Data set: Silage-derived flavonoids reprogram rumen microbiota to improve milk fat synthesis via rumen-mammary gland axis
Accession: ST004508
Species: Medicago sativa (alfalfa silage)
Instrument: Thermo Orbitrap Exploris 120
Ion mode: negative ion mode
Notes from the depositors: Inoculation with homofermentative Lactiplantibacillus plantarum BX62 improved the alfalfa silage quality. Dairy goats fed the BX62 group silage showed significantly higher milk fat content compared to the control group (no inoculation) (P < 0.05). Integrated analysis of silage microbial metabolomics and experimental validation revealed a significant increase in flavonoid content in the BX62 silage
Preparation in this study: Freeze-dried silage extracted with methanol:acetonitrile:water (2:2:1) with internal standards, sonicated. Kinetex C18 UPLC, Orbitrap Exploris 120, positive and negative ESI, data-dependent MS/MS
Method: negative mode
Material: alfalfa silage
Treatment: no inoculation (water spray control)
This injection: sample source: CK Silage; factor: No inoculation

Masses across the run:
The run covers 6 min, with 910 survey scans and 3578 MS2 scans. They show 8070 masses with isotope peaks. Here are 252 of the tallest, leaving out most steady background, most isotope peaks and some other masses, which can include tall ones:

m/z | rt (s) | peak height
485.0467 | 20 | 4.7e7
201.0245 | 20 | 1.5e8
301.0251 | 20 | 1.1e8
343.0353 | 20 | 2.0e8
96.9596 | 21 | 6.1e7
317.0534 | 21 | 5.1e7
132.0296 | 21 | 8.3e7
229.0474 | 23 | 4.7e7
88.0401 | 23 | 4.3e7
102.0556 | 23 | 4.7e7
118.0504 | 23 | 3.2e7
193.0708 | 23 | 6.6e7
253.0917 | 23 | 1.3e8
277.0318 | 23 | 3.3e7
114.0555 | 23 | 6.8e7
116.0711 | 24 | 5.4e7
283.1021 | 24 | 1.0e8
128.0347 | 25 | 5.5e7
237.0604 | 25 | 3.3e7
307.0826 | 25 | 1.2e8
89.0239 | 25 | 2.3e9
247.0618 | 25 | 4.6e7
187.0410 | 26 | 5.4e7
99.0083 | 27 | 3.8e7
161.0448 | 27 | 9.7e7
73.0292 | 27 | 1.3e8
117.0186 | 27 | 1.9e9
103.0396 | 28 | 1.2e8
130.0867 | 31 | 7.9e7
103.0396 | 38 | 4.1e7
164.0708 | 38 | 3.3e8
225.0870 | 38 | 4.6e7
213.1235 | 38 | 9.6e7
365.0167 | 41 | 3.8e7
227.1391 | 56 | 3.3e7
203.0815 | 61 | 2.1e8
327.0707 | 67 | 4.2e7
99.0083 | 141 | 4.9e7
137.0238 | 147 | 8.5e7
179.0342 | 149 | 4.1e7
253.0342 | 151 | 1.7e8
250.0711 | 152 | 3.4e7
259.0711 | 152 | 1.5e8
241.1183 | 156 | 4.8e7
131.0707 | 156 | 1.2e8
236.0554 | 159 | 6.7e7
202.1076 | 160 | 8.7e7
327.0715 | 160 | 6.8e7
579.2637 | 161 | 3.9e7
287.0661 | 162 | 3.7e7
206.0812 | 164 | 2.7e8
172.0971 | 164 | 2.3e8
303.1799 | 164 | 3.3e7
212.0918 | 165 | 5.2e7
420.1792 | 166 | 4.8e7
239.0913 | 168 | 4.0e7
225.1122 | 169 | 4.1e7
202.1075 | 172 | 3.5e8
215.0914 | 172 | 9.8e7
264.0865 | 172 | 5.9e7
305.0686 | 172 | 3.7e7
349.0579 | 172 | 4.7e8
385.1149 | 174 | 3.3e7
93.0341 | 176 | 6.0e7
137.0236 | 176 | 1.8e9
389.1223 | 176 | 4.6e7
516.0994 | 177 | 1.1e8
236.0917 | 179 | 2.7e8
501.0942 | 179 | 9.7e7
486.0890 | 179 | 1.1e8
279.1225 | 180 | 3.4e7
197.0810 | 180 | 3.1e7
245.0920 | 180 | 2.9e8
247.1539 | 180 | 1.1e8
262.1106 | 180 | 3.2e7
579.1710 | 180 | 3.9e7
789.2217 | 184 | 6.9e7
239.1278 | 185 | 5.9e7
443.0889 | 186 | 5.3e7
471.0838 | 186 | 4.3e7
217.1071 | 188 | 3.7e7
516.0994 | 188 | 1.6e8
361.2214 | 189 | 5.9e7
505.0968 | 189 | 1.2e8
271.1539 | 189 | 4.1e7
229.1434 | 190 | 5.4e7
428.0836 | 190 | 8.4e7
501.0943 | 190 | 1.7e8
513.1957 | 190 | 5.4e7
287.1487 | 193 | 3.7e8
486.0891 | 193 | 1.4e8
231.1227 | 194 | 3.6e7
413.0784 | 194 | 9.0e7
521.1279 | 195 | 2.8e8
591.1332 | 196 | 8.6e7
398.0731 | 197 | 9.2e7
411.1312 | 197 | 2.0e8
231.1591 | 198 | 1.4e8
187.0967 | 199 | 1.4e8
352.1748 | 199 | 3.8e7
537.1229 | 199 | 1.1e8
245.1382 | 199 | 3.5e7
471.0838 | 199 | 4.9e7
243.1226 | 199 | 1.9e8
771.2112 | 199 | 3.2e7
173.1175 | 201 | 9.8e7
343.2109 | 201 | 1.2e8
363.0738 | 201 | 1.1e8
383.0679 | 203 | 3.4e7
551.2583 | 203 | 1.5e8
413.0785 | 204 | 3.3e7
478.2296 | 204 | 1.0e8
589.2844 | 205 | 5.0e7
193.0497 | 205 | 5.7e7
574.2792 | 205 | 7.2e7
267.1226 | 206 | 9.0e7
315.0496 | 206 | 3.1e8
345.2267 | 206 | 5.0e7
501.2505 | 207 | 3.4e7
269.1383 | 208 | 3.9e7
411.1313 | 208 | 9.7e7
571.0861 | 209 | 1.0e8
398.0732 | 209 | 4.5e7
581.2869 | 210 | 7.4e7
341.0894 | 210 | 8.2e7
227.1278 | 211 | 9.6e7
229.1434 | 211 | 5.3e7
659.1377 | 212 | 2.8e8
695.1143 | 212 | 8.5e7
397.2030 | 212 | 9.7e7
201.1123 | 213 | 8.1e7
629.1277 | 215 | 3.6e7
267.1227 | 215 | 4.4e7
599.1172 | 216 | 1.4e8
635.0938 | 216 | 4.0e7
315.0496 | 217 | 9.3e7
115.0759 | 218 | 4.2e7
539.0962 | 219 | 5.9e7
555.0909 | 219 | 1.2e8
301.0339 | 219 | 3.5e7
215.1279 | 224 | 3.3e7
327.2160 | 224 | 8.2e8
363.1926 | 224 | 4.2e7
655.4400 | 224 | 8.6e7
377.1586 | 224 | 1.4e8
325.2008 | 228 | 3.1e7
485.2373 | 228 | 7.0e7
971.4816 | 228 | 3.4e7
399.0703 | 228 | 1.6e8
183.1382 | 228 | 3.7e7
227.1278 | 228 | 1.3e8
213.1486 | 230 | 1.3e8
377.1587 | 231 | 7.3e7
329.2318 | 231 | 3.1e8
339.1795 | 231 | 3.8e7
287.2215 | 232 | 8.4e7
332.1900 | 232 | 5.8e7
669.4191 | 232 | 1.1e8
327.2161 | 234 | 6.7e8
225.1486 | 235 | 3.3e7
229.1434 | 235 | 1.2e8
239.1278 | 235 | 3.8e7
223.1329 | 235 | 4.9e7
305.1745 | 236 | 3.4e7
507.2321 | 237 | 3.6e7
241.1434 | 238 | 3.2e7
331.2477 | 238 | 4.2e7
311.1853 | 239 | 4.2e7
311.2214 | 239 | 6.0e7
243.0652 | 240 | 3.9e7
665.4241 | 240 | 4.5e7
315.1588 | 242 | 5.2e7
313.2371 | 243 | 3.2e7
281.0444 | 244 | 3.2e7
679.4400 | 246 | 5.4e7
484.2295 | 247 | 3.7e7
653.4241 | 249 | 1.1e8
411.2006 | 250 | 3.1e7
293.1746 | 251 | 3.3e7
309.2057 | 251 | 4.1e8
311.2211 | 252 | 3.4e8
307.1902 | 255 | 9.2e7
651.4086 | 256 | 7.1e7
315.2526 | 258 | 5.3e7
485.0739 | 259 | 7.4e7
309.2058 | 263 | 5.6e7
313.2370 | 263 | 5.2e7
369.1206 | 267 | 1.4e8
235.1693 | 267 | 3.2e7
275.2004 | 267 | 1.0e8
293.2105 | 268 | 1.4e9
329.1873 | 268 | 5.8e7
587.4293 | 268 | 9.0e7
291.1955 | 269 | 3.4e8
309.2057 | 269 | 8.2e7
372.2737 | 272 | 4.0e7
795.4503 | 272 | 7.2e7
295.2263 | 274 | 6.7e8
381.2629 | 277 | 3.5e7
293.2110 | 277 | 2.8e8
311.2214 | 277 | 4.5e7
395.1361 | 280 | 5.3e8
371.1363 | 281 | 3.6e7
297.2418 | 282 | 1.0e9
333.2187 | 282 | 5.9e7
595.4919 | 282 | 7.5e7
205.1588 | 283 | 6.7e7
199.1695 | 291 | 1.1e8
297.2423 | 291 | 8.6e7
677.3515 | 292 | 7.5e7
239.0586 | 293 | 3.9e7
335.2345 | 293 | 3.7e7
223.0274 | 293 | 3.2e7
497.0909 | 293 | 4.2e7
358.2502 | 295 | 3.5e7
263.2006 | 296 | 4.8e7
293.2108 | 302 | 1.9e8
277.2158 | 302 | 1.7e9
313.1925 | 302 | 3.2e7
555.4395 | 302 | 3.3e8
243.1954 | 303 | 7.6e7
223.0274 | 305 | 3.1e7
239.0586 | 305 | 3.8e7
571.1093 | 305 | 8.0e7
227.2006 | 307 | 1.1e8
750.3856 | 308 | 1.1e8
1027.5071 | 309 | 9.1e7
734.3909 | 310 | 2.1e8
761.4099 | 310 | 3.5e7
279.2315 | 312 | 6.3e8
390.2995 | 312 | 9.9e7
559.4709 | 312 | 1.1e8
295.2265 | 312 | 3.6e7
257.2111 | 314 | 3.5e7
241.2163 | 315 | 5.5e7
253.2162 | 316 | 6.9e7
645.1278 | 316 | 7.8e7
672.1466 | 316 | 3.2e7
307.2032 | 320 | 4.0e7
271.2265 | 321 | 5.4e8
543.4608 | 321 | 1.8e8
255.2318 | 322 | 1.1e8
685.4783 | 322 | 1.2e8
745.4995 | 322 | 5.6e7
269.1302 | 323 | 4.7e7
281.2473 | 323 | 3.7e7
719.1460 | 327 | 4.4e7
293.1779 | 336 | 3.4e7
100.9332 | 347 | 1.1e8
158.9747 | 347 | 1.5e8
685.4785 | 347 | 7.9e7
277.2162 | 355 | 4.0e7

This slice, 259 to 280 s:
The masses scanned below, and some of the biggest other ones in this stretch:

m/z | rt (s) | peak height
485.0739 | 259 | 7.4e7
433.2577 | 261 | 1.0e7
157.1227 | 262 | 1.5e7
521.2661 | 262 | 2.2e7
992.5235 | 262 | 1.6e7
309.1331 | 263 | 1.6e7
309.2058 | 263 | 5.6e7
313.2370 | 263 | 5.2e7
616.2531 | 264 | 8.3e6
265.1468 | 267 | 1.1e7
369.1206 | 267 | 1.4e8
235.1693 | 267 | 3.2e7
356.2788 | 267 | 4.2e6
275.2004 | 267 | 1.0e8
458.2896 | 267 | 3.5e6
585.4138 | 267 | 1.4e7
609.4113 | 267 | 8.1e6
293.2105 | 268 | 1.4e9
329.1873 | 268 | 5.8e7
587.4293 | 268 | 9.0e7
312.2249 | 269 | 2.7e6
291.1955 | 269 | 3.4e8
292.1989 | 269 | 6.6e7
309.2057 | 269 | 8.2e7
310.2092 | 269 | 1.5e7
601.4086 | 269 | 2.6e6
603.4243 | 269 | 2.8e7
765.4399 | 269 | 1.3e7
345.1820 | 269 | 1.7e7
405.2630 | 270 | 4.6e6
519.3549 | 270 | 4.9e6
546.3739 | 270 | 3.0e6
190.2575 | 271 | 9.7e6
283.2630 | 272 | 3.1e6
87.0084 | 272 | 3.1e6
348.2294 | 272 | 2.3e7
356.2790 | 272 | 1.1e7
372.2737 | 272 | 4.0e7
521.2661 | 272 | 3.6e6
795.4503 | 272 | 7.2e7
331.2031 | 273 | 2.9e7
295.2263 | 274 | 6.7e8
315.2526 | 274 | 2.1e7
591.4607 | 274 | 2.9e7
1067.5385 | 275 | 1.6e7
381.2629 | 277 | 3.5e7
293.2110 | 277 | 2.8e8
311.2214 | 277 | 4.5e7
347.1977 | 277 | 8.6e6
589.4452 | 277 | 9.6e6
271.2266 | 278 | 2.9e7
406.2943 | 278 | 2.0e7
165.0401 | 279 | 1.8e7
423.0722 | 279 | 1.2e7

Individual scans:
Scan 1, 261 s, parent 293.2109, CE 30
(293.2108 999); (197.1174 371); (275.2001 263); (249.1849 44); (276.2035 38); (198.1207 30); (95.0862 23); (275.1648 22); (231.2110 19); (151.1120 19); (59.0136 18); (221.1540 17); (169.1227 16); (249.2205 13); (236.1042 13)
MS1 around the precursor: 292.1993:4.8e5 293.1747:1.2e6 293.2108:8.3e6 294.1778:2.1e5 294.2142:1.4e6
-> The ion is C18H29O3-. Class: Fatty Acyls.
Peak assignments:
  59.0136 C2H3O2-
  95.0862 C7H11-
  151.1120 C10H15O-
  169.1227 C10H17O2-
  197.1174 C11H17O3- (C7H12 lost)
  221.1540 C14H21O2- (C4H8O lost)
  231.2110 C17H27- (CH2O3 lost)
  249.1849 C16H25O2- (C2H4O lost)
  275.2001 C18H27O2- (H2O lost)
  293.2108 precursor

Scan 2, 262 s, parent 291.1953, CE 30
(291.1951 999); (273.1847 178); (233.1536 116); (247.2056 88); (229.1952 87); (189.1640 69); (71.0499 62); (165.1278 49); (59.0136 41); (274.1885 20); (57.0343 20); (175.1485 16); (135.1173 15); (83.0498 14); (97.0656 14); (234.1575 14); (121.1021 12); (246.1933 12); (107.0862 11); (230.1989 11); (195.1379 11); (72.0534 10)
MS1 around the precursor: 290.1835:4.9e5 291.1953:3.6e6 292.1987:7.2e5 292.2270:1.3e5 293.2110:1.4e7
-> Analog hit: FA 20:4;O | [M-H]- | delta -28.0313 | -C2H4. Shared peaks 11, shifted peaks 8. Likely C18H28O3, observed as [M-H]-. The formula is firmer than the structure.
Peak assignments:
  57.0343 C3H5O-
  59.0136 C2H3O2-
  71.0499 C4H7O-
  83.0498 C5H7O-
  97.0656 C6H9O-
  107.0862 C8H11-
  121.1021 C9H13-
  135.1173 C10H15-
  175.1485 C13H19-
  189.1640 C14H21-
  195.1379 C12H19O2- (C6H8O lost)
  229.1952 C17H25- (CH2O3 lost)
  233.1536 C15H21O2- (C3H6O lost)
  247.2056 C17H27O- (CO2 lost)
  273.1847 C18H25O2- (H2O lost)
  291.1951 precursor

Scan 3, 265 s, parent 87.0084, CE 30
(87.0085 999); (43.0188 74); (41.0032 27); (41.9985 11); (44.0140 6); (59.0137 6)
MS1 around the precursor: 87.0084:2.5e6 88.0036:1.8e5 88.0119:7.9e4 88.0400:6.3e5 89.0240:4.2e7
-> The ion is C3H3O3-.
Peak assignments:
  41.0032 C2HO- (CH2O2 lost)
  43.0188 C2H3O- (CO2 lost)
  59.0137 C2H3O2- (CO lost)
  87.0085 precursor

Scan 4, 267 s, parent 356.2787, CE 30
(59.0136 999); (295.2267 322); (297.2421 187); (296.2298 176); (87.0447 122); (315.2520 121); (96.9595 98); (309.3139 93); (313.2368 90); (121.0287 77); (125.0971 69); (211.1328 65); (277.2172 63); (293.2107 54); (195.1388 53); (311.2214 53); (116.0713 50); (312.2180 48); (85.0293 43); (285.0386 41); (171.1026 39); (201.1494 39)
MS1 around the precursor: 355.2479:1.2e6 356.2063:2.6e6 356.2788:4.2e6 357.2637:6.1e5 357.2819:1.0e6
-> Ion formula probably C20H38NO4-.
Peak assignments:
  59.0136 C2H3O2-
  85.0293 C4H5O2-
  87.0447 C4H7O2-
  116.0713 C5H10NO2-
  121.0287 C7H5O2-
  125.0971 C8H13O-
  195.1388 C12H19O2-
  211.1328 C12H19O3-
  293.2107 C18H29O3-
  295.2267 C18H31O3- (C2H7NO lost)
  297.2421 C18H33O3- (C2H5NO lost)
  311.2214 C18H31O4- (C2H7N lost)
  313.2368 C18H33O4- (C2H5N lost)
  315.2520 C18H35O4- (C2H3N lost)

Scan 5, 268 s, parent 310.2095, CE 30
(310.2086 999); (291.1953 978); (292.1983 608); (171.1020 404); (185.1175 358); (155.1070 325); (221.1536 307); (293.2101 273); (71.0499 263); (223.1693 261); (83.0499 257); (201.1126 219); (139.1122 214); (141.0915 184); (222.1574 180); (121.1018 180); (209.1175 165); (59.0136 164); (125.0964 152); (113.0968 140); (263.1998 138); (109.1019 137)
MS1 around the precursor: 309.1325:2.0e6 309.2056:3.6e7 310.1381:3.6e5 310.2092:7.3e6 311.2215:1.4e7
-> C18H29O4-; most likely C18H30O4 as [M-H]-. No structure assigned. The selected precursor is its M+1 isotope peak.

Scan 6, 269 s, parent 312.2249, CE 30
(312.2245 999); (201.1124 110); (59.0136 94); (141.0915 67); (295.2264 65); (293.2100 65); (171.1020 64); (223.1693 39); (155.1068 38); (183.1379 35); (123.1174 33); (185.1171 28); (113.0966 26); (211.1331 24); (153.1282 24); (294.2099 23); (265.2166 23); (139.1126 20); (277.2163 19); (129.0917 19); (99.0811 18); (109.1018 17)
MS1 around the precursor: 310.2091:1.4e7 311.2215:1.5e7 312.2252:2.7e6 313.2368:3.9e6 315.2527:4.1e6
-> Ion formula probably C18H31O4-. The selected precursor is its M+1 isotope peak.

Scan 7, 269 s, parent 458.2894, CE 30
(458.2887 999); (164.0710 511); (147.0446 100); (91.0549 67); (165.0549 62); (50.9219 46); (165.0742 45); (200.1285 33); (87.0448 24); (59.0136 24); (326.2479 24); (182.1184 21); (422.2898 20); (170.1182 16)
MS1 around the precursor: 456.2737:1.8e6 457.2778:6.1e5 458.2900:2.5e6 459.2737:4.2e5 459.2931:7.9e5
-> C27H40NO5-; most likely C27H41NO5 as [M-H]-. No structure assigned. Class: Carboxylic acids and derivatives.
Peak assignments:
  59.0136 C2H3O2-
  87.0448 C4H7O2-
  91.0549 C7H7-
  147.0446 C9H7O2-
  164.0710 C9H10NO2-
  165.0549 C9H9O3-
  182.1184 C10H16NO2-
  200.1285 C10H18NO3-
  326.2479 C22H32NO-
  458.2887 precursor

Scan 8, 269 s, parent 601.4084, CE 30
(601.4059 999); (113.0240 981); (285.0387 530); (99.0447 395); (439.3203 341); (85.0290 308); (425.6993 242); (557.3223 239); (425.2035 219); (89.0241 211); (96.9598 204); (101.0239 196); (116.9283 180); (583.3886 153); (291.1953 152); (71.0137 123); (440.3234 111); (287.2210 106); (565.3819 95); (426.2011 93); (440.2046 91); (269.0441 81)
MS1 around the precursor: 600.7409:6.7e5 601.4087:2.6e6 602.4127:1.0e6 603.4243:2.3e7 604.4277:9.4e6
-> Ion formula probably C36H57O7-. Another ion of the same compound would help confirm this.
Peak assignments:
  71.0137 C3H3O2-
  85.0290 C4H5O2-
  89.0241 C3H5O3-
  99.0447 C5H7O2-
  101.0239 C4H5O3-
  113.0240 C5H5O3-
  269.0441 C15H9O5-
  287.2210 C16H31O4-
  291.1953 C18H27O3-
  439.3203 C29H43O3-
  601.4059 precursor

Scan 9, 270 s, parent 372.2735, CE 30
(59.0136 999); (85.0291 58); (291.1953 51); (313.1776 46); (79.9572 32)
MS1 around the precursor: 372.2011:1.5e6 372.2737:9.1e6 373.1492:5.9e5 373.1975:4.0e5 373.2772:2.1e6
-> Ion formula probably C20H38NO5-.
Peak assignments:
  59.0136 C2H3O2-
  85.0291 C4H5O2-
  291.1953 C18H27O3-

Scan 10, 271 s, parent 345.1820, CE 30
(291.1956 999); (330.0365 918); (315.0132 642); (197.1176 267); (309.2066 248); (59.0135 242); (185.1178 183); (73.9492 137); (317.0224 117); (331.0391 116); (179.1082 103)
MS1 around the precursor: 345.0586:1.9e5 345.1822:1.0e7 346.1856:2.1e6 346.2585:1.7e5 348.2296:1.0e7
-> The ion is C18H30ClO4-. Another ion of the same compound would help confirm this.

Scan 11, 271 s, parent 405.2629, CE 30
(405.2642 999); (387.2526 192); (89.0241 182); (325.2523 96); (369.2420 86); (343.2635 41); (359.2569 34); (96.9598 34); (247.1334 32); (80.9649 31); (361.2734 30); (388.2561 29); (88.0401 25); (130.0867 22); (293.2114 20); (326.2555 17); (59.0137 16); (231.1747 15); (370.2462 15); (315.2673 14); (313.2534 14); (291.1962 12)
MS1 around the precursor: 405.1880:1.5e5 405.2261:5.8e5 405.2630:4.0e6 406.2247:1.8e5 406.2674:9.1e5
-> The ion is C24H37O5-.
Peak assignments:
  59.0137 C2H3O2-
  89.0241 C3H5O3-
  231.1747 C16H23O-
  247.1334 C15H19O3-
  291.1962 C18H27O3-
  293.2114 C18H29O3-
  313.2534 C22H33O- (C2H4O4 lost)
  315.2673 C22H35O- (C2H2O4 lost)
  325.2523 C23H33O- (CH4O4 lost)
  343.2635 C23H35O2- (CH2O3 lost)
  359.2569 C23H35O3- (CH2O2 lost)
  361.2734 C23H37O3- (CO2 lost)
  369.2420 C24H33O3- (2 H2O lost)
  387.2526 C24H35O4- (H2O lost)
  405.2642 precursor

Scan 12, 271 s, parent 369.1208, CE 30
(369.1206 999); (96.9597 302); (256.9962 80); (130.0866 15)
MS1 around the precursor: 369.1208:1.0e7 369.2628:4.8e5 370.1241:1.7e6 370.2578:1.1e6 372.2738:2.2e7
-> Candidate ion formulas, none certain: C14H25O9S- 0.60. If C14H25O9S-: fragments: 256.9962 C6H9O9S-, 96.9597 HO4S-.

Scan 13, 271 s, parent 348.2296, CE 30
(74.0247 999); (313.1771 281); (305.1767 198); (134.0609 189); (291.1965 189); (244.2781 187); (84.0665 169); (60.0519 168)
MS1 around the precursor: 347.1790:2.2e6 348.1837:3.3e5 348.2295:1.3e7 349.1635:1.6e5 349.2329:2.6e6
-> [M+Cl]- of C18H35NO3; a weak lead is N-palmitoylglycine, CCCCCCCCCCCCCCCC(=O)NCC(=O)O or something close to it.

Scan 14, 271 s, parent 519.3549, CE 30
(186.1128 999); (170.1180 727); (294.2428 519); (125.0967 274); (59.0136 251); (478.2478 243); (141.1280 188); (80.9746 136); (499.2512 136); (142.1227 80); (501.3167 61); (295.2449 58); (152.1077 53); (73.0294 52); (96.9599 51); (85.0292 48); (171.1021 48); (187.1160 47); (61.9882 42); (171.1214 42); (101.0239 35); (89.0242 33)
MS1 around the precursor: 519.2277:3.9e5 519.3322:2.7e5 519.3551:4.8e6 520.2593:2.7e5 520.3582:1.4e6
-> Candidate ion formulas, none certain: C27H52ClN2O5- 0.11. Small ions: 170.1180 C9H16NO2-, 152.1077 C9H14NO-, 142.1227 C8H16NO-, 141.1280 C9H17O-, 125.0967 C8H13O-, 73.0294 C3H5O2-, 59.0136 C2H3O2-.

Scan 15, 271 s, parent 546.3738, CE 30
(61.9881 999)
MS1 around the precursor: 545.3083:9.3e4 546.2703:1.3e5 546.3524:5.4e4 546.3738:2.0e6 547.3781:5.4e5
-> Candidate ion formulas, none certain: C27H52N3O8- 0.69.

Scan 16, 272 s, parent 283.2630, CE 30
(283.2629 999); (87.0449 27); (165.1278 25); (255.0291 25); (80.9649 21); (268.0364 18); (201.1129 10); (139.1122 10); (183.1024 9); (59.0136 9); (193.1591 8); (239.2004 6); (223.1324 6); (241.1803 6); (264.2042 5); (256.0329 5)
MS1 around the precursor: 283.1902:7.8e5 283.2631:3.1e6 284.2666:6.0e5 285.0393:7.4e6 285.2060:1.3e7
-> C18H35O2-; most likely C18H36O2 as [M-H]-. No structure assigned.

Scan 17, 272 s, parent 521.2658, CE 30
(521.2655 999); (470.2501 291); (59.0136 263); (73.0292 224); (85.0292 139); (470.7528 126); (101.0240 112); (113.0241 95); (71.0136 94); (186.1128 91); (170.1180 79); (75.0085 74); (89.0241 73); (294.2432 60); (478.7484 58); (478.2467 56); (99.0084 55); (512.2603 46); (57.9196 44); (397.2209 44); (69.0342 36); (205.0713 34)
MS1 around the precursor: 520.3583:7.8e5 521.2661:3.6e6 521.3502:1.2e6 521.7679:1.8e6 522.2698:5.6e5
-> Small ions: 170.1180 C9H16NO2-, 113.0241 C5H5O3-, 101.0240 C4H5O3-, 99.0084 C4H3O3-, 89.0241 C3H5O3-, 85.0292 C4H5O2-, 75.0085 C2H3O3-, 73.0292 C3H5O2-, 71.0136 C3H3O2-, 69.0342 C4H5O-, 59.0136 C2H3O2-. Commonly read as 113.0241 (hexuronic acid or hexose fragment), 89.0241 (lactate), though other structures fit.

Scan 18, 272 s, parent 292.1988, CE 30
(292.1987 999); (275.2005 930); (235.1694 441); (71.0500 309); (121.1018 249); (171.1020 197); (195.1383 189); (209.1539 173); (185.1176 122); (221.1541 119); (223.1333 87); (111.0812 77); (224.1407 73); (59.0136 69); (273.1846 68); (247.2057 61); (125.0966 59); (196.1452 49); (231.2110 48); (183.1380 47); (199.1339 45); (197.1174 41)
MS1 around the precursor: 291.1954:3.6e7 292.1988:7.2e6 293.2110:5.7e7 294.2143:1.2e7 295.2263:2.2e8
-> Small ions: 125.0966 C8H13O-, 121.1018 C9H13-, 111.0812 C7H11O-, 71.0500 C4H7O-, 59.0136 C2H3O2-.

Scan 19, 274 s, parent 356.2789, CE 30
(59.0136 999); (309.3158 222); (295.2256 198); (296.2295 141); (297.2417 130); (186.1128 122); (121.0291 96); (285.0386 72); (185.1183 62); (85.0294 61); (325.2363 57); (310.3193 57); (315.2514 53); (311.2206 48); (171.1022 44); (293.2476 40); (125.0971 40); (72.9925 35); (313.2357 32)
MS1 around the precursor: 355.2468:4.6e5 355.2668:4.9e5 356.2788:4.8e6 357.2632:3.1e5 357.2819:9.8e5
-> Ion formula probably C20H38NO4-.
Peak assignments:
  59.0136 C2H3O2-
  85.0294 C4H5O2-
  121.0291 C7H5O2-
  171.1022 C9H15O3-
  185.1183 C10H17O3-
  186.1128 C9H16NO3-
  293.2476 C19H33O2- (CH5NO2 lost)
  297.2417 C18H33O3- (C2H5NO lost)
  311.2206 C18H31O4- (C2H7N lost)
  325.2363 C19H33O4- (CH5N lost)

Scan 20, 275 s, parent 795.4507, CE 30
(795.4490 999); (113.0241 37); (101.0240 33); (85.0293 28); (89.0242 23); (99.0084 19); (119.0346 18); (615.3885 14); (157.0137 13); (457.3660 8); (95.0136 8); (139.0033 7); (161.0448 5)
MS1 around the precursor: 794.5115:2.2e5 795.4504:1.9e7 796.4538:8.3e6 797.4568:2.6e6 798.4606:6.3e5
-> C42H67O14-; most likely C42H68O14 as [M-H]-. No structure assigned. Class: Prenol lipids.
Peak assignments:
  85.0293 C4H5O2-
  89.0242 C3H5O3-
  95.0136 C5H3O2-
  99.0084 C4H3O3-
  101.0240 C4H5O3-
  113.0241 C5H5O3-
  119.0346 C4H7O4-
  157.0137 C6H5O5-
  161.0448 C6H9O5-
  457.3660 C30H49O3-
  615.3885 C36H55O8-
  795.4490 precursor

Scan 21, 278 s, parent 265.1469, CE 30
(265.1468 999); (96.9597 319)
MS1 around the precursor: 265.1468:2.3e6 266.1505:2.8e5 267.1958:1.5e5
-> Likely Dodecyl sulfate, CCCCCCCCCCCCOS(=O)(=O)O or a close isomer (C12H26O4S, [M-H]-). Class: Organic sulfuric acids and derivatives.
Peak assignments:
  96.9597 HO4S-
  265.1468 precursor

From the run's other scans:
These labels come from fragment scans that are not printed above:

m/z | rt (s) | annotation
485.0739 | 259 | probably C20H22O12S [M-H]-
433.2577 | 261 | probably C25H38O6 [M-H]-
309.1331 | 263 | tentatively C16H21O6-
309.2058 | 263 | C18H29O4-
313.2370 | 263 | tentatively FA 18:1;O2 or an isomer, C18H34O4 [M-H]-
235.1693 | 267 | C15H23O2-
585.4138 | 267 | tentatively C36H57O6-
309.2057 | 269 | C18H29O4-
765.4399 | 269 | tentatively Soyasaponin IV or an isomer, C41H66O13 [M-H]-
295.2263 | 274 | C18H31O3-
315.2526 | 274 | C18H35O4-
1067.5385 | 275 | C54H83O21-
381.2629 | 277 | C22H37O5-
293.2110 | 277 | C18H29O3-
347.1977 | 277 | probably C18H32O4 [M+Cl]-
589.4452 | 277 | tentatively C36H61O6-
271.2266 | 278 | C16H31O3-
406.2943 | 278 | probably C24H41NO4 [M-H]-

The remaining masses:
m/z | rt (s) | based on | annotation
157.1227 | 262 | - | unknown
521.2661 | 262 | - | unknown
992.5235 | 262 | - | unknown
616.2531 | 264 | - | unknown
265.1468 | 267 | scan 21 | likely Dodecyl sulfate or an isomer, C12H26O4S [M-H]-, usually a lab contaminant
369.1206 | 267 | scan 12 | unknown
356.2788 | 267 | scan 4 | tentatively C20H38NO4-
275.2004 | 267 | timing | probably [M-H-H2O]- of the molecule that gives 293.2105 (C18H30O3)
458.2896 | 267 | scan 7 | probably C27H41NO5 [M-H]-
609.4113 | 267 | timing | probably [2M+Na-2H]- of the molecule that gives 293.2105 (C18H30O3)
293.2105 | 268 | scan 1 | C18H29O3-, which with 329.1873, 275.2004, 587.4293 and 609.4113 fits [M-H]- of C18H30O3
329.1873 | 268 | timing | probably [M+Cl]- of the molecule that gives 293.2105 (C18H30O3)
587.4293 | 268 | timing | probably [2M-H]- of the molecule that gives 293.2105 (C18H30O3)
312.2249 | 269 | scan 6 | perhaps an isotope peak of C18H31O4-
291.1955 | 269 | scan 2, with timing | probably [M-H-H2O]- of the molecule that gives 309.2057 (C18H30O4)
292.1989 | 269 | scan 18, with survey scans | probably an isotope peak of 291.1955
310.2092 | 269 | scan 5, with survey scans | probably an isotope peak of 309.2057
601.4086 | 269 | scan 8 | tentatively C36H57O7-
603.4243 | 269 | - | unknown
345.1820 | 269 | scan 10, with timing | probably [M+Cl]- of the molecule that gives 309.2057 (C18H30O4)
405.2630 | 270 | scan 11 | C24H37O5-
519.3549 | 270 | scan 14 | unknown
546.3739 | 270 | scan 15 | unknown
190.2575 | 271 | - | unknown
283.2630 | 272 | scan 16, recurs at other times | probably C18H36O2 [M-H]- (perhaps background, or a peak's tail)
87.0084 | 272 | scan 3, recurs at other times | C3H3O3- (perhaps background, or a peak's tail)
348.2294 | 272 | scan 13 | tentatively N-palmitoylglycine or an isomer, C18H35NO3 [M+Cl]-
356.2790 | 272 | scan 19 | tentatively C20H38NO4-
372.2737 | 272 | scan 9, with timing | probably [M+CH3COO]- of the molecule that gives 348.2294 (tentatively N-palmitoylglycine or an isomer)
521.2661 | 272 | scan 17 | unknown
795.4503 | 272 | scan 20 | probably C42H68O14 [M-H]-
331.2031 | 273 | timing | probably [M+Cl]- of the molecule that gives 295.2263 (C18H32O3)
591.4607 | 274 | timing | probably [2M-H]- of the molecule that gives 295.2263 (C18H32O3)
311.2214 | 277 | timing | probably [M-H]- of the molecule that gives 347.1977 (C18H32O4)
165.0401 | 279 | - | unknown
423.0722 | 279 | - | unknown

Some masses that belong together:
- At 268 s, 5 masses probably come from one molecule, C18H30O3: 293.2105 [M-H]-, 329.1873 [M+Cl]-, 275.2004 [M-H-H2O]-, 587.4293 [2M-H]- and 609.4113 [2M+Na-2H]-.
- At 269 s, 3 masses probably come from one molecule, C18H30O4: 309.2057 [M-H]-, 345.1820 [M+Cl]- and 291.1955 [M-H-H2O]-.
- At 272 s, 2 masses probably come from one molecule, tentatively N-palmitoylglycine or an isomer (C18H35NO3): 348.2294 [M+Cl]- and 372.2737 [M+CH3COO]-.
- At 274 s, 3 masses probably come from one molecule, C18H32O3: 295.2263 [M-H]-, 331.2031 [M+Cl]- and 591.4607 [2M-H]-.
- At 277 s, 2 masses probably come from one molecule, C18H32O4: 347.1977 [M+Cl]- and 311.2214 [M-H]-.